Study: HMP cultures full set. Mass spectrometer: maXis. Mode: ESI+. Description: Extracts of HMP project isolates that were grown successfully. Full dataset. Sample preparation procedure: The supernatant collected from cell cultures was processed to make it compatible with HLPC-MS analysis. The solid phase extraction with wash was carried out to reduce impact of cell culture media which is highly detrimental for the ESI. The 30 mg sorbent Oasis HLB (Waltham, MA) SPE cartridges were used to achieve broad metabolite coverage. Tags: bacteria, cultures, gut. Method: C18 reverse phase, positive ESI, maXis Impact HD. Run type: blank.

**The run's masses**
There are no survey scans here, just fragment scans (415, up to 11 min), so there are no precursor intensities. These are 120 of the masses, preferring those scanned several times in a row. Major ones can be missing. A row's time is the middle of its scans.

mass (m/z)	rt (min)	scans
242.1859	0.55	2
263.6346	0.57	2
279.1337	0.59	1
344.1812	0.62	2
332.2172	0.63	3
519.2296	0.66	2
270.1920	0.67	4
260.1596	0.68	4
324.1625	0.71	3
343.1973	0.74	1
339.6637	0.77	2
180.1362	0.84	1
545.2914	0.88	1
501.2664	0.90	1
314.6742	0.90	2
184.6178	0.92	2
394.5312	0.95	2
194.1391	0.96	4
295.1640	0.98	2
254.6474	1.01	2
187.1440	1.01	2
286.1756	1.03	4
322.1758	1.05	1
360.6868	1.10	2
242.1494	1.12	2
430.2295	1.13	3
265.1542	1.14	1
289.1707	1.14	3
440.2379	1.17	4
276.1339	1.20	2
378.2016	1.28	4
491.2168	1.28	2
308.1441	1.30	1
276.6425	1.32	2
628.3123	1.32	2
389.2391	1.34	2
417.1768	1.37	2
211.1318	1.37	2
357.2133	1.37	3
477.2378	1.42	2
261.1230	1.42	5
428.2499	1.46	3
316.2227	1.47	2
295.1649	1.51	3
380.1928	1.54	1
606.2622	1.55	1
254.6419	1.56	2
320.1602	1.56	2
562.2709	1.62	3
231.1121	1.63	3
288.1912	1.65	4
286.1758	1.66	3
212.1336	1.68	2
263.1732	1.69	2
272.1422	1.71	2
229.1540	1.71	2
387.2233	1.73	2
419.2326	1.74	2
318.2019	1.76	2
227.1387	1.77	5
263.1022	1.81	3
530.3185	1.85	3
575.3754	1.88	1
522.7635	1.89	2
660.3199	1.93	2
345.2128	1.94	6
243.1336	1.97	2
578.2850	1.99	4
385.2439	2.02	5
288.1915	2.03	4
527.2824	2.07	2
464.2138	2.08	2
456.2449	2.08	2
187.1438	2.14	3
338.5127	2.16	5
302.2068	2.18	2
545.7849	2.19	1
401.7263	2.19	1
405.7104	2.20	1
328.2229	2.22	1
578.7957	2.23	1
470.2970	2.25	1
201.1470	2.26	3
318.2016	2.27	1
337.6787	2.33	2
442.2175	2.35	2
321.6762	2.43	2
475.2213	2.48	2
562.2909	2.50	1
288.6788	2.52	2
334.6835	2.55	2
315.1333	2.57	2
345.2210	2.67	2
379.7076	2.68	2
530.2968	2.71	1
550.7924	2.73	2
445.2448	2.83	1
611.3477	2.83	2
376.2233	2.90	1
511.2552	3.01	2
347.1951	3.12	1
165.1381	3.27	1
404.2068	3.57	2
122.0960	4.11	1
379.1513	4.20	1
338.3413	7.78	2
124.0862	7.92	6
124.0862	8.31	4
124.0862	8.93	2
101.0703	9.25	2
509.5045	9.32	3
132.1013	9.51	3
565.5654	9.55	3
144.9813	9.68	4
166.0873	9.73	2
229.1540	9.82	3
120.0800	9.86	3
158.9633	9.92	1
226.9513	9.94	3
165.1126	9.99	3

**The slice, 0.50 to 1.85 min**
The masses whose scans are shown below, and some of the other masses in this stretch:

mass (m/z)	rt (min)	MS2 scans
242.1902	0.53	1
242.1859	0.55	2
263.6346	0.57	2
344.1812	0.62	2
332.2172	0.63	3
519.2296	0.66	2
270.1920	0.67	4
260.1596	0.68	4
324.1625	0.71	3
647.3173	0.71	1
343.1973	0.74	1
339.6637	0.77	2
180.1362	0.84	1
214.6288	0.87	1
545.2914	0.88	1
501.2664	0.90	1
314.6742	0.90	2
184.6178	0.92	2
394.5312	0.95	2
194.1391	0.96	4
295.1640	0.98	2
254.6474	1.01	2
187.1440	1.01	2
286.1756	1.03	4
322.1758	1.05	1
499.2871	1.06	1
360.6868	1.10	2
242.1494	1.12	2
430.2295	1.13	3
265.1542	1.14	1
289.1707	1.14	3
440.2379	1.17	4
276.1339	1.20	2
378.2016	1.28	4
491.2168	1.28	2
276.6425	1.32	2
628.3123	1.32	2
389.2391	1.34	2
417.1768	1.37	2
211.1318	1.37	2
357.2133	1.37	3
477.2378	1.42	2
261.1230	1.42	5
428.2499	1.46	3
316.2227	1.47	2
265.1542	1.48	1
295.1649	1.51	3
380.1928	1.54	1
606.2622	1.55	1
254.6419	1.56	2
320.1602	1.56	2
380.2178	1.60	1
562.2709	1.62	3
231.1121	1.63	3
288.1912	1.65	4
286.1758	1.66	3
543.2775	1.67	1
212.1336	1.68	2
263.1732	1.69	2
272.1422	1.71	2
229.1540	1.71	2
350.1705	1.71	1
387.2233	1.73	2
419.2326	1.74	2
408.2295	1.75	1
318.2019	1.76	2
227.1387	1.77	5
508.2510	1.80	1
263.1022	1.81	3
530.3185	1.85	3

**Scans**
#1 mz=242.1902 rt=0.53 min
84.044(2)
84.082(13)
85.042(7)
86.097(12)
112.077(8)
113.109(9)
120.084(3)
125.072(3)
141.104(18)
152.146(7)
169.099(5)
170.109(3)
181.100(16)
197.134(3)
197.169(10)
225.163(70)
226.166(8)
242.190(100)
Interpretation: Best ion formula, uncertain: C17H24N+. A better scan would help confirm this. (p = 0.73).
Annotated peaks:
- 242.190 C17H24N+ (precursor)
- 225.163 C17H21+
- 84.082 C5H10N+

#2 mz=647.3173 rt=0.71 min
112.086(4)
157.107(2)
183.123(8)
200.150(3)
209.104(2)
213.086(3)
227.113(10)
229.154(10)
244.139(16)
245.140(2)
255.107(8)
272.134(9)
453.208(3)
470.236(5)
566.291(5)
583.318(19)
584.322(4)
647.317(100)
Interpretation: Best ion formula, uncertain: C26H47N8O9S+. (p = 0.82).
Annotated peaks:
- 647.317 C26H47N8O9S+ (precursor)
- 244.139 C9H18N5O3+
- 229.154 C11H21N2O3+
- 200.150 C8H18N5O+
- 183.123 C8H15N4O+
- 157.107 C6H13N4O+
- 112.086 C5H10N3+

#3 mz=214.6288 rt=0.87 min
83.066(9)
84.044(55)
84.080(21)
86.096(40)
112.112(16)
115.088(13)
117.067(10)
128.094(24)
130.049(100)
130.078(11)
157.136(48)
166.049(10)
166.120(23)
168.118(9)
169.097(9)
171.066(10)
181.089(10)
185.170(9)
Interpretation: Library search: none. No confident formula.

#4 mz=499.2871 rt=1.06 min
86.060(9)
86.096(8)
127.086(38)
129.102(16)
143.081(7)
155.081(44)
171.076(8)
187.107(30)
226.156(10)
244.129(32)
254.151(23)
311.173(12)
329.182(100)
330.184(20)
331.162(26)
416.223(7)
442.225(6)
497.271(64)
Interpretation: Best ion formula, uncertain: C22H39N6O7+. (p = 0.67).
Annotated peaks:
- 331.162 C13H23N4O6+
- 329.182 C14H25N4O5+
- 244.129 C10H18N3O4+
- 187.107 C8H15N2O3+
- 171.076 C7H11N2O3+
- 155.081 C7H11N2O2+
- 143.081 C6H11N2O2+
- 127.086 C6H11N2O+
- 86.096 C5H12N+
- 86.060 C4H8NO+

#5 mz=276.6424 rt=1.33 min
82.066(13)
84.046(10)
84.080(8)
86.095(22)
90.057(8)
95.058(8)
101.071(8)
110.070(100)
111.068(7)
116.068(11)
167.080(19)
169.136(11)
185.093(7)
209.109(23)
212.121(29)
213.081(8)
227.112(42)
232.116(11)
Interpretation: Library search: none. No confident formula.

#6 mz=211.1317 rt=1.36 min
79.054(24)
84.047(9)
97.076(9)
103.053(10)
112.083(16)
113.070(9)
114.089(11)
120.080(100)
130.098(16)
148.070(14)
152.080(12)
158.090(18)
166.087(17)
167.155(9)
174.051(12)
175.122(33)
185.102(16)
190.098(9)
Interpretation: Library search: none. No confident formula. Fragments with one fitting formula: 166.087 C9H12NO2+, 79.054 C6H7+.

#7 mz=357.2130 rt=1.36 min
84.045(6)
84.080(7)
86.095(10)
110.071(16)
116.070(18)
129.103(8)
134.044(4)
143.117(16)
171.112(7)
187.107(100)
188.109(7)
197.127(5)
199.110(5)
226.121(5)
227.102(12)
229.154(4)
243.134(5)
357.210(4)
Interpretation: Ion C16H29N4O5+, likely [M+H]+ of C16H28N4O5; structure open. (p = 0.90).
Annotated peaks:
- 357.210 C16H29N4O5+ (precursor)
- 243.134 C11H19N2O4+
- 227.102 C10H15N2O4+
- 199.110 C14H15O+
- 197.127 C10H17N2O2+
- 187.107 C8H15N2O3+
- 171.112 C8H15N2O2+
- 143.117 C7H15N2O+
- 116.070 C5H10NO2+
- 110.071 C5H8N3+
- 86.095 C5H12N+
- 84.080 C5H10N+
- 84.045 C4H6NO+

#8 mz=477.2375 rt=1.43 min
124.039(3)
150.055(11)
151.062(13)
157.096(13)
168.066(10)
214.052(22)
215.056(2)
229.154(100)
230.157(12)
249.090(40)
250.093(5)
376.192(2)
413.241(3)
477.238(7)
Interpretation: Ion formula C20H37N4O7S+; adduct and structure open. (p = 0.95).
Annotated peaks:
- 477.238 C20H37N4O7S+ (precursor)
- 229.154 C11H21N2O3+
- 214.052 C9H12NO3S+
- 168.066 C8H10NO3+
- 157.096 C7H13N2O2+
- 150.055 C8H8NO2+

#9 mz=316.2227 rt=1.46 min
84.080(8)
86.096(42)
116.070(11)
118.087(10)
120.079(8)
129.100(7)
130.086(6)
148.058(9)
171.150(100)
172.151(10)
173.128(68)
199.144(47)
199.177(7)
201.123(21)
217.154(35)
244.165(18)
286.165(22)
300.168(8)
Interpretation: Ion C15H30N3O4+, likely [M+H]+ of C15H29N3O4; structure open. (p = 0.98).
Annotated peaks:
- 244.165 C11H22N3O3+
- 217.154 C10H21N2O3+
- 201.123 C9H17N2O3+
- 199.144 C10H19N2O2+
- 173.128 C8H17N2O2+
- 171.150 C9H19N2O+
- 130.086 C6H12NO2+
- 118.087 C5H12NO2+
- 116.070 C5H10NO2+
- 86.096 C5H12N+
- 84.080 C5H10N+

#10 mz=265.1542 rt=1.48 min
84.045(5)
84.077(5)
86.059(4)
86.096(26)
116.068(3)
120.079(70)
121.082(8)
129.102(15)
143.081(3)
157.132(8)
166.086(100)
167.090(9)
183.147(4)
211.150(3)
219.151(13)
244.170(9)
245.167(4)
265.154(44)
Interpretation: Ion C14H21N2O3+, likely [M+H]+ of C14H20N2O3; structure open. (p = 0.96).
Annotated peaks:
- 265.154 C14H21N2O3+ (precursor)
- 166.086 C9H12NO2+
- 157.132 C8H17N2O+
- 86.096 C5H12N+
- 84.045 C4H6NO+

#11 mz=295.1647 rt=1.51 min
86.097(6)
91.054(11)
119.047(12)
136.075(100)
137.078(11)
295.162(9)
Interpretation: H-Tyr-Leu-OH, CC(C)CC(NC(=O)C(N)Cc1ccc(O)cc1)C(=O)O or a close isomer (C15H22N2O4, [M+H]+). (p = 0.95). Likely class: Carboxylic acids and derivatives.
Ranked candidates for C15H22N2O4 [M+H]+:
- H-Tyr-Leu-OH, CC(C)CC(NC(=O)C(N)Cc1ccc(O)cc1)C(=O)O 0.40
- H-Tyr-Ile-OH, CCC(C)C(NC(=O)C(N)Cc1ccc(O)cc1)C(=O)O 0.09
- something else 0.51
Annotated peaks:
- 295.162 C15H23N2O4+ (precursor)
- 136.075 C8H10NO+
- 91.054 C7H7+
- 86.097 C5H12N+

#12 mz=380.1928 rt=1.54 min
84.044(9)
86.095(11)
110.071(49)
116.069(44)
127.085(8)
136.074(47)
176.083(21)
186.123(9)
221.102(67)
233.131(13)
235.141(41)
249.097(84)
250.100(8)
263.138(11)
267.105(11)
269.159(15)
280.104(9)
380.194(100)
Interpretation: Ion C17H26N5O5+, likely [M+H]+ of C17H25N5O5; structure open. (p = 0.72).
Annotated peaks:
- 380.194 C17H26N5O5+ (precursor)
- 280.104 C11H14N5O4+
- 269.159 C12H21N4O3+
- 263.138 C14H19N2O3+
- 249.097 C11H13N4O3+
- 221.102 C10H13N4O2+
- 186.123 C8H16N3O2+
- 110.071 C5H8N3+
- 84.044 C4H6NO+

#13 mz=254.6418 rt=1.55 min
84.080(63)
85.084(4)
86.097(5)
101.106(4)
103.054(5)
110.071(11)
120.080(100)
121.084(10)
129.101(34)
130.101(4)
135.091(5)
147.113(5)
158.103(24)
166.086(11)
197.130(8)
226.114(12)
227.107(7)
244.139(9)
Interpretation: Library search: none. No confident formula.

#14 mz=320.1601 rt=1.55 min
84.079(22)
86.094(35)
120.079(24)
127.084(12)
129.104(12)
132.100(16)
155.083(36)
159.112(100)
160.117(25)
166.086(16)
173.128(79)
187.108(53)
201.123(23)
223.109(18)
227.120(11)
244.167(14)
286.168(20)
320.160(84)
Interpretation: Best ion formula, uncertain: C16H22N3O4+. (p = 0.51).
Annotated peaks:
- 320.160 C16H22N3O4+ (precursor)
- 223.109 C11H15N2O3+
- 201.123 C9H17N2O3+
- 187.108 C8H15N2O3+
- 173.128 C8H17N2O2+
- 166.086 C9H12NO2+
- 159.112 C7H15N2O2+

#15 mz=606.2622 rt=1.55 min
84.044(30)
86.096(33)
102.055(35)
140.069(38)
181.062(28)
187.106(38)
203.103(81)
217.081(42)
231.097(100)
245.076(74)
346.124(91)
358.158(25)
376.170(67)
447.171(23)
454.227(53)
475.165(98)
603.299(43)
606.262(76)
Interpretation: Ion C24H40N5O13+, likely [M+H]+ of C24H39N5O13; structure open. (p = 0.92).
Ranked candidates for C24H39N5O13 [M+H]+:
- CCC(C)C(NC(=O)C(CCC(=O)O)NC(=O)C(CC(=O)O)NC(=O)C(CCC(=O)O)NC(=O)C(N)C(C)O)C(=O)O (in silico) 0.06
- CC(C)CC(NC(=O)C(CCC(=O)O)NC(=O)C(CC(=O)O)NC(=O)C(CCC(=O)O)NC(=O)C(N)C(C)O)C(=O)O (in silico) 0.04
- something else 0.90
Annotated peaks:
- 606.262 C24H40N5O13+ (precursor)
- 475.165 C18H27N4O11+
- 376.170 C15H26N3O8+
- 346.124 C13H20N3O8+
- 245.076 C9H13N2O6+
- 231.097 C9H15N2O5+
- 217.081 C8H13N2O5+
- 203.103 C8H15N2O4+
- 187.106 C8H15N2O3+
- 181.062 C11H7N3+•
- 140.069 C7H10NO2+
- 102.055 C4H8NO2+
- 86.096 C5H12N+
- 84.044 C4H6NO+

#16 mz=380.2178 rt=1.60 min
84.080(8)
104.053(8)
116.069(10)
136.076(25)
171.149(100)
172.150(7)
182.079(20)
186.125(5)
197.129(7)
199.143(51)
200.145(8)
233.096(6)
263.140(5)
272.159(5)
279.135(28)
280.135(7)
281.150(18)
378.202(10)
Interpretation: Tentatively Val-Val-Tyr, CC(C)C(N)C(=O)NC(C(=O)NC(Cc1ccc(O)cc1)C(=O)O)C(C)C or a related isomer (C19H29N3O5, [M+H]+). (p = 0.51). Likely class: Polypeptides.
Annotated peaks:
- 281.150 C14H21N2O4+
- 279.135 C14H19N2O4+
- 272.159 C12H22N3O4+
- 263.140 C14H19N2O3+
- 233.096 C17H13O+
- 199.143 C10H19N2O2+
- 197.129 C10H17N2O2+
- 182.079 C9H12NO3+
- 171.149 C9H19N2O+
- 136.076 C8H10NO+
- 116.069 C5H10NO2+
- 84.080 C5H10N+

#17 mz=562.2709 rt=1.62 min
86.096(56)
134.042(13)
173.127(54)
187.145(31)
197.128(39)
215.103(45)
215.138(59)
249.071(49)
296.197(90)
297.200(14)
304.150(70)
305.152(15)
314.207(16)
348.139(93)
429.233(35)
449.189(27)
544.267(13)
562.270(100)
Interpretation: Ion C23H40N5O11+, likely [M+H]+ of C23H39N5O11; structure open. (p = 0.93).
Annotated peaks:
- 562.270 C23H40N5O11+ (precursor)
- 348.139 C13H22N3O8+
- 314.207 C15H28N3O4+
- 304.150 C12H22N3O6+
- 296.197 C15H26N3O3+
- 249.071 C8H13N2O7+
- 215.138 C10H19N2O3+
- 215.103 C9H15N2O4+
- 197.128 C10H17N2O2+
- 187.145 C9H19N2O2+
- 173.127 C8H17N2O2+
- 86.096 C5H12N+

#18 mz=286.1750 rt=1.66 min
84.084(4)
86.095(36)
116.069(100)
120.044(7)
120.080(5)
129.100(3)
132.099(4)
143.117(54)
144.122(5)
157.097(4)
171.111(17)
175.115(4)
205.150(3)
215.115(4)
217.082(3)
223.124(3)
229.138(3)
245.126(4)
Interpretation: Ion C13H24N3O4+, likely [M+H]+ of C13H23N3O4; structure open. A better scan would help confirm this. (p = 0.89).
Ranked candidates for C13H23N3O4 [M+H]+:
- Ile-Gly-Pro, CCC(C)C(N)C(=O)NCC(=O)N1CCCC1C(=O)O 0.12
- CC(C)CC(N)C(=O)NCC(=O)N1CCCC1C(=O)O 0.10
- Gly-Leu-Pro, CC(C)CC(NC(=O)CN)C(=O)N1CCCC1C(=O)O 0.09
- Gly-Ile-Pro, CCC(C)C(NC(=O)CN)C(=O)N1CCCC1C(=O)O 0.06
- Val-Ala-Pro, CC(NC(=O)C(N)C(C)C)C(=O)N1CCCC1C(=O)O 0.06
- something else 0.57
Annotated peaks:
- 143.117 C7H15N2O+
- 120.044 C7H6NO+
- 116.069 C5H10NO2+

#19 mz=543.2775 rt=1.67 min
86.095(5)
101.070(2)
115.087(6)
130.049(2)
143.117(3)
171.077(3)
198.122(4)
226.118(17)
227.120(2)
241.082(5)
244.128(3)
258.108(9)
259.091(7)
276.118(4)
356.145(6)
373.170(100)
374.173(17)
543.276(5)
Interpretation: Ion C23H39N6O9+, likely [M+H]+ of C23H38N6O9; structure open. (p = 1.00).
Ranked candidates for C23H38N6O9 [M+H]+:
- CCC(C)C(NC(=O)CN)C(=O)N1CCCC1C(=O)NC(CCC(N)=O)C(=O)NC(CCC(=O)O)C(=O)O (in silico) 0.12
- CC(C)CC(NC(=O)CN)C(=O)N1CCCC1C(=O)NC(CCC(N)=O)C(=O)NC(CCC(=O)O)C(=O)O (in silico) 0.09
- something else 0.79
Annotated peaks:
- 543.276 C23H39N6O9+ (precursor)
- 373.170 C15H25N4O7+
- 356.145 C15H22N3O7+
- 258.108 C10H16N3O5+
- 226.118 C10H16N3O3+
- 198.122 C9H16N3O2+
- 115.087 C5H11N2O+

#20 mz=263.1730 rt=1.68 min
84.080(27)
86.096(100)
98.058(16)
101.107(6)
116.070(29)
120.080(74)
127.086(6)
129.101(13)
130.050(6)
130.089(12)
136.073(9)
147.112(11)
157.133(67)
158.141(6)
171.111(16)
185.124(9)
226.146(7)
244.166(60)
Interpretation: Best ion formula, uncertain: C15H23N2O2+. A better scan would help confirm this. (p = 0.59).
Annotated peaks:
- 171.111 C8H15N2O2+
- 157.133 C8H17N2O+
- 147.112 C6H15N2O2+
- 127.086 C6H11N2O+
- 116.070 C5H10NO2+
- 101.107 C5H13N2+
- 86.096 C5H12N+
- 84.080 C5H10N+

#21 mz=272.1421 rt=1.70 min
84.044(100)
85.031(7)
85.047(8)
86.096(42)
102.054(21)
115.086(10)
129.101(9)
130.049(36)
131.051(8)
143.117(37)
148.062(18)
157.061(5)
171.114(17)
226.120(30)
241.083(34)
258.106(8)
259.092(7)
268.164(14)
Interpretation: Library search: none. Ranked ion formulas (unconfirmed): C12H22N3O2S+, score 0.14. Fragments with one fitting formula: 115.086 C5H11N2O+, 102.054 C4H8NO2+, 86.096 C5H12N+, 84.044 C4H6NO+. Possible markers: 86.096 (leucine or isoleucine immonium), 84.044 (glutamate or glutamine fragment).

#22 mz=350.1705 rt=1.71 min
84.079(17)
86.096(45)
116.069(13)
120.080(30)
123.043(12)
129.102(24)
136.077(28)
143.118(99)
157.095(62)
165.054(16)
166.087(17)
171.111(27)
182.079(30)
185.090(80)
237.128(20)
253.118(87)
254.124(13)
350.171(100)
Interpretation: Ion C17H24N3O5+, likely [M+H]+ of C17H23N3O5; structure open. (p = 0.83).
Ranked candidates for C17H23N3O5 [M+H]+:
- Pro-Ser-Phe, O=C(O)C(Cc1ccccc1)NC(=O)C(CO)NC(=O)C1CCCN1 0.05
- CC(NC(=O)C1CC(O)CN1)C(=O)NC(Cc1ccccc1)C(=O)O (in silico) 0.05
- something else 0.90
Annotated peaks:
- 350.171 C17H24N3O5+ (precursor)
- 253.118 C12H17N2O4+
- 185.090 C8H13N2O3+
- 182.079 C9H12NO3+
- 171.111 C8H15N2O2+
- 165.054 C9H9O3+
- 143.118 C7H15N2O+
- 123.043 C7H7O2+
- 116.069 C5H10NO2+
- 86.096 C5H12N+

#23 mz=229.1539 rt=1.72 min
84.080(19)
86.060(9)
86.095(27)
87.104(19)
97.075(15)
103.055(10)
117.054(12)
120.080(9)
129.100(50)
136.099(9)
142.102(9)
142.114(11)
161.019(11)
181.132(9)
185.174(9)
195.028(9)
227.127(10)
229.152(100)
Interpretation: Best ion formula, uncertain: C11H21N2O3+. A better scan would help confirm this.

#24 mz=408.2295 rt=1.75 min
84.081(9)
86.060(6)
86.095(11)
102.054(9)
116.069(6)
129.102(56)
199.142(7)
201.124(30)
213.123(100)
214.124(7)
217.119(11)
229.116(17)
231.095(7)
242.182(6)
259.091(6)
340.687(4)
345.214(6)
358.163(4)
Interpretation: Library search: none. No confident formula. Fragments with one fitting formula: 102.054 C4H8NO2+, 86.095 C5H12N+, 86.060 C4H8NO+, 84.081 C5H10N+.

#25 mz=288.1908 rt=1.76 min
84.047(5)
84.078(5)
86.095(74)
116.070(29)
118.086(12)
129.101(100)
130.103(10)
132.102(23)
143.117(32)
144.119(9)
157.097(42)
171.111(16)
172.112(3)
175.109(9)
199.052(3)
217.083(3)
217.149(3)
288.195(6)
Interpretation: Ion C13H26N3O4+, likely [M+H]+ of C13H25N3O4; structure open. (p = 0.97).
Ranked candidates for C13H25N3O4 [M+H]+:
- Gly-Val-Leu, CC(C)CC(NC(=O)C(NC(=O)CN)C(C)C)C(=O)O 0.16
- Gly-Leu-Val, CC(C)CC(NC(=O)CN)C(=O)NC(C(=O)O)C(C)C 0.11
- Gly-Val-Ile, CCC(C)C(NC(=O)C(NC(=O)CN)C(C)C)C(=O)O 0.09
- Gly-Ile-Val, CCC(C)C(NC(=O)CN)C(=O)NC(C(=O)O)C(C)C 0.07
- something else 0.57
Annotated peaks:
- 175.109 C7H15N2O3+
- 171.111 C8H15N2O2+
- 157.097 C7H13N2O2+
- 143.117 C7H15N2O+
- 132.102 C6H14NO2+
- 118.086 C5H12NO2+
- 116.070 C5H10NO2+
- 86.095 C5H12N+

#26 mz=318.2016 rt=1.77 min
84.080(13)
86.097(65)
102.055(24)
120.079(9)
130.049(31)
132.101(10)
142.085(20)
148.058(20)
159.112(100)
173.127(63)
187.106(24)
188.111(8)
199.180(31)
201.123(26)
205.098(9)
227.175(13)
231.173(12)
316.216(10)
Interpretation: Ion C14H28N3O5+, likely [M+H]+ of C14H27N3O5; structure open. (p = 0.96).
Annotated peaks:
- 227.175 C12H23N2O2+
- 205.098 C11H13N2O2+
- 201.123 C9H17N2O3+
- 199.180 C11H23N2O+
- 173.127 C8H17N2O2+
- 159.112 C7H15N2O2+
- 142.085 C7H12NO2+
- 132.101 C6H14NO2+
- 130.049 C5H8NO3+
- 102.055 C4H8NO2+
- 86.097 C5H12N+
- 84.080 C5H10N+

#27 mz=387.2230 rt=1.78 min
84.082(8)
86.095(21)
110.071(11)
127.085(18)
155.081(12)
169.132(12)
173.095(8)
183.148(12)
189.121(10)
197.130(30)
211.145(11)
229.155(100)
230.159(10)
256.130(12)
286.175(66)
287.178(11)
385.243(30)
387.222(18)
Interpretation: Ion C17H31N4O6+, likely [M+H]+ of C17H30N4O6; structure open. (p = 0.92). Likely class: Polypeptides.
Annotated peaks:
- 387.222 C17H31N4O6+ (precursor)
- 286.175 C13H24N3O4+
- 229.155 C11H21N2O3+
- 189.121 C8H17N2O3+
- 183.148 C10H19N2O+
- 173.095 C12H13O+
- 169.132 C9H17N2O+
- 155.081 C7H11N2O2+
- 127.085 C6H11N2O+
- 110.071 C5H8N3+
- 86.095 C5H12N+

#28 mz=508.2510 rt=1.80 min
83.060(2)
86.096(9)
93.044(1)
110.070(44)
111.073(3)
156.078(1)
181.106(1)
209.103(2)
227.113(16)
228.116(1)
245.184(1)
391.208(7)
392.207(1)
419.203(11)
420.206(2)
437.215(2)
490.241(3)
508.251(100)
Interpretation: Ion C22H34N7O7+, likely [M+H]+ of C22H33N7O7; structure open. (p = 0.94).
Ranked candidates for C22H33N7O7 [M+H]+:
- CCC(C)C(NC(=O)CNC(=O)C1CCC(=O)N1)C(=O)NC(Cc1cnc[nH]1)C(=O)NC(C)C(=O)O (in silico) 0.21
- something else 0.79
Annotated peaks:
- 508.251 C22H34N7O7+ (precursor)
- 490.241 C22H32N7O6+
- 419.203 C19H27N6O5+
- 391.208 C18H27N6O4+
- 209.103 C9H13N4O2+
- 110.070 C5H8N3+
- 86.096 C5H12N+
- 83.060 C4H7N2+

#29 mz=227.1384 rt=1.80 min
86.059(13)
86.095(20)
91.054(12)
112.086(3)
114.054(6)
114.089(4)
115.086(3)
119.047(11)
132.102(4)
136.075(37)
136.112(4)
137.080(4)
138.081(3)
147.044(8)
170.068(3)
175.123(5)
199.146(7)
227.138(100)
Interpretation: Ion C11H19N2O3+, likely [M+H]+ of C11H18N2O3; structure open. (p = 0.95).
Annotated peaks:
- 227.138 C11H19N2O3+ (precursor)
- 136.112 C9H14N+
- 136.075 C8H10NO+
- 132.102 C6H14NO2+
- 115.086 C5H11N2O+
- 114.054 C5H8NO2+
- 91.054 C7H7+
- 86.095 C5H12N+
- 86.059 C4H8NO+

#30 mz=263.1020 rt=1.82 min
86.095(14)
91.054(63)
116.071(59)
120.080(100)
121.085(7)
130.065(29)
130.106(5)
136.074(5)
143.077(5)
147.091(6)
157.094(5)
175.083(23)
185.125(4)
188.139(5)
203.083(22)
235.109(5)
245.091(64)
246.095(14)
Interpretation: Tentatively O=C(O)CC1NC(=O)C(Cc2ccccc2)NC1=O or a related isomer (C13H14N2O4, [M+H]+). (p = 0.63).
Annotated peaks:
- 245.091 C13H13N2O3+
- 235.109 C12H15N2O3+
- 147.091 C9H11N2+
- 136.074 C8H10NO+
- 130.065 C9H8N+
- 116.071 C5H10NO2+
- 91.054 C7H7+

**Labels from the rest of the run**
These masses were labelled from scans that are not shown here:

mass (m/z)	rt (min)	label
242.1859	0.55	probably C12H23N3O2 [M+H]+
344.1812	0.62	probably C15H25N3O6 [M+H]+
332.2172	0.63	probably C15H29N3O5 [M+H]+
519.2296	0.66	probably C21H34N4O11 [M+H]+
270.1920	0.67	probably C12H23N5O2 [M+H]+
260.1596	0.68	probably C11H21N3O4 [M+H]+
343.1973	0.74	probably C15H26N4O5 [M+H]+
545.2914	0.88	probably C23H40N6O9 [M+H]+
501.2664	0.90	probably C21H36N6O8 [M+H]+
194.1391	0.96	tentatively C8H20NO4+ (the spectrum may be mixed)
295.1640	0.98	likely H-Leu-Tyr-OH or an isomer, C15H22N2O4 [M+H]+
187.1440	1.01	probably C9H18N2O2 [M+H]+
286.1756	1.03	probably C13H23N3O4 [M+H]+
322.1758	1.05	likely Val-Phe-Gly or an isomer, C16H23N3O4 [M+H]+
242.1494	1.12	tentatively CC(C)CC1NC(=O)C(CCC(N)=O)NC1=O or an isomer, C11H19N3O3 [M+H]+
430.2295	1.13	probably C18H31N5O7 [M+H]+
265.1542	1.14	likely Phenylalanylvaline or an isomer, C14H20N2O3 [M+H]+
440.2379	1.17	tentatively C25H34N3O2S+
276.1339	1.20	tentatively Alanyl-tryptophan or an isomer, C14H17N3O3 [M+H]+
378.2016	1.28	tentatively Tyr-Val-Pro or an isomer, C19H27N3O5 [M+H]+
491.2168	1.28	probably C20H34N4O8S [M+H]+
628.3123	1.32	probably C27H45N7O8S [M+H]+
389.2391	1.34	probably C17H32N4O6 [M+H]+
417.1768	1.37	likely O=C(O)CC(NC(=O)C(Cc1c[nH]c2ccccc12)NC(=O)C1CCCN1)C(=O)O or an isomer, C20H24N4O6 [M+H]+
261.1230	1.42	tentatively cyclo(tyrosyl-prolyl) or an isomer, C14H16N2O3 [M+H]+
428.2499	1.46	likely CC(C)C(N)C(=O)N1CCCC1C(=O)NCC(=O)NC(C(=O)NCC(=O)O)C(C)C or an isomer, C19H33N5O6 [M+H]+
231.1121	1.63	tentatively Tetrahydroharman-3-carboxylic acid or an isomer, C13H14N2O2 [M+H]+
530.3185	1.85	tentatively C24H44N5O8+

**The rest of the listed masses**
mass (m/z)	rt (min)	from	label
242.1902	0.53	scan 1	tentatively C17H24N+
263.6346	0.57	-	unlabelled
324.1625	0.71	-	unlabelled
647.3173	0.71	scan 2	tentatively C26H47N8O9S+
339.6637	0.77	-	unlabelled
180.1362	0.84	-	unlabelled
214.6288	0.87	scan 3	unlabelled
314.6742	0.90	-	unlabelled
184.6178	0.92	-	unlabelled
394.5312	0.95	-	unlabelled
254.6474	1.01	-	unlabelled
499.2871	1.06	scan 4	tentatively C22H39N6O7+
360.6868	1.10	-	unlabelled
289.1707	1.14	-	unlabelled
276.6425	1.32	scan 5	unlabelled
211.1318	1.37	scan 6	unlabelled
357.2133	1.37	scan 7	probably C16H28N4O5 [M+H]+
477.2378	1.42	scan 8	C20H37N4O7S+
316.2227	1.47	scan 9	probably C15H29N3O4 [M+H]+
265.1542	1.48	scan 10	probably C14H20N2O3 [M+H]+
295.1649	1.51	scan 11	H-Tyr-Leu-OH or an isomer, C15H22N2O4 [M+H]+
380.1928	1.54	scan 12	probably C17H25N5O5 [M+H]+
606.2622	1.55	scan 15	probably C24H39N5O13 [M+H]+
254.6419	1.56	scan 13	unlabelled
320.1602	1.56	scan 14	tentatively C16H22N3O4+
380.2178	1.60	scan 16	tentatively Val-Val-Tyr or an isomer, C19H29N3O5 [M+H]+
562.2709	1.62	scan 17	probably C23H39N5O11 [M+H]+
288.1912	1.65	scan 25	probably C13H25N3O4 [M+H]+
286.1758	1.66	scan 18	probably C13H23N3O4 [M+H]+
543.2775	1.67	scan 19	probably C23H38N6O9 [M+H]+
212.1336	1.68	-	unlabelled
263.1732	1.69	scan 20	tentatively C15H23N2O2+
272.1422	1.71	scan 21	unlabelled
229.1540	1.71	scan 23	tentatively C11H21N2O3+
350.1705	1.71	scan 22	probably C17H23N3O5 [M+H]+
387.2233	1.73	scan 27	probably C17H30N4O6 [M+H]+
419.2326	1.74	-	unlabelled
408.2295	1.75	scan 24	unlabelled
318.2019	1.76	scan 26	probably C14H27N3O5 [M+H]+
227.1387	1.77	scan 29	probably C11H18N2O3 [M+H]+
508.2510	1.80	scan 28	probably C22H33N7O7 [M+H]+
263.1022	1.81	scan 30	tentatively O=C(O)CC1NC(=O)C(Cc2ccccc2)NC1=O or an isomer, C13H14N2O4 [M+H]+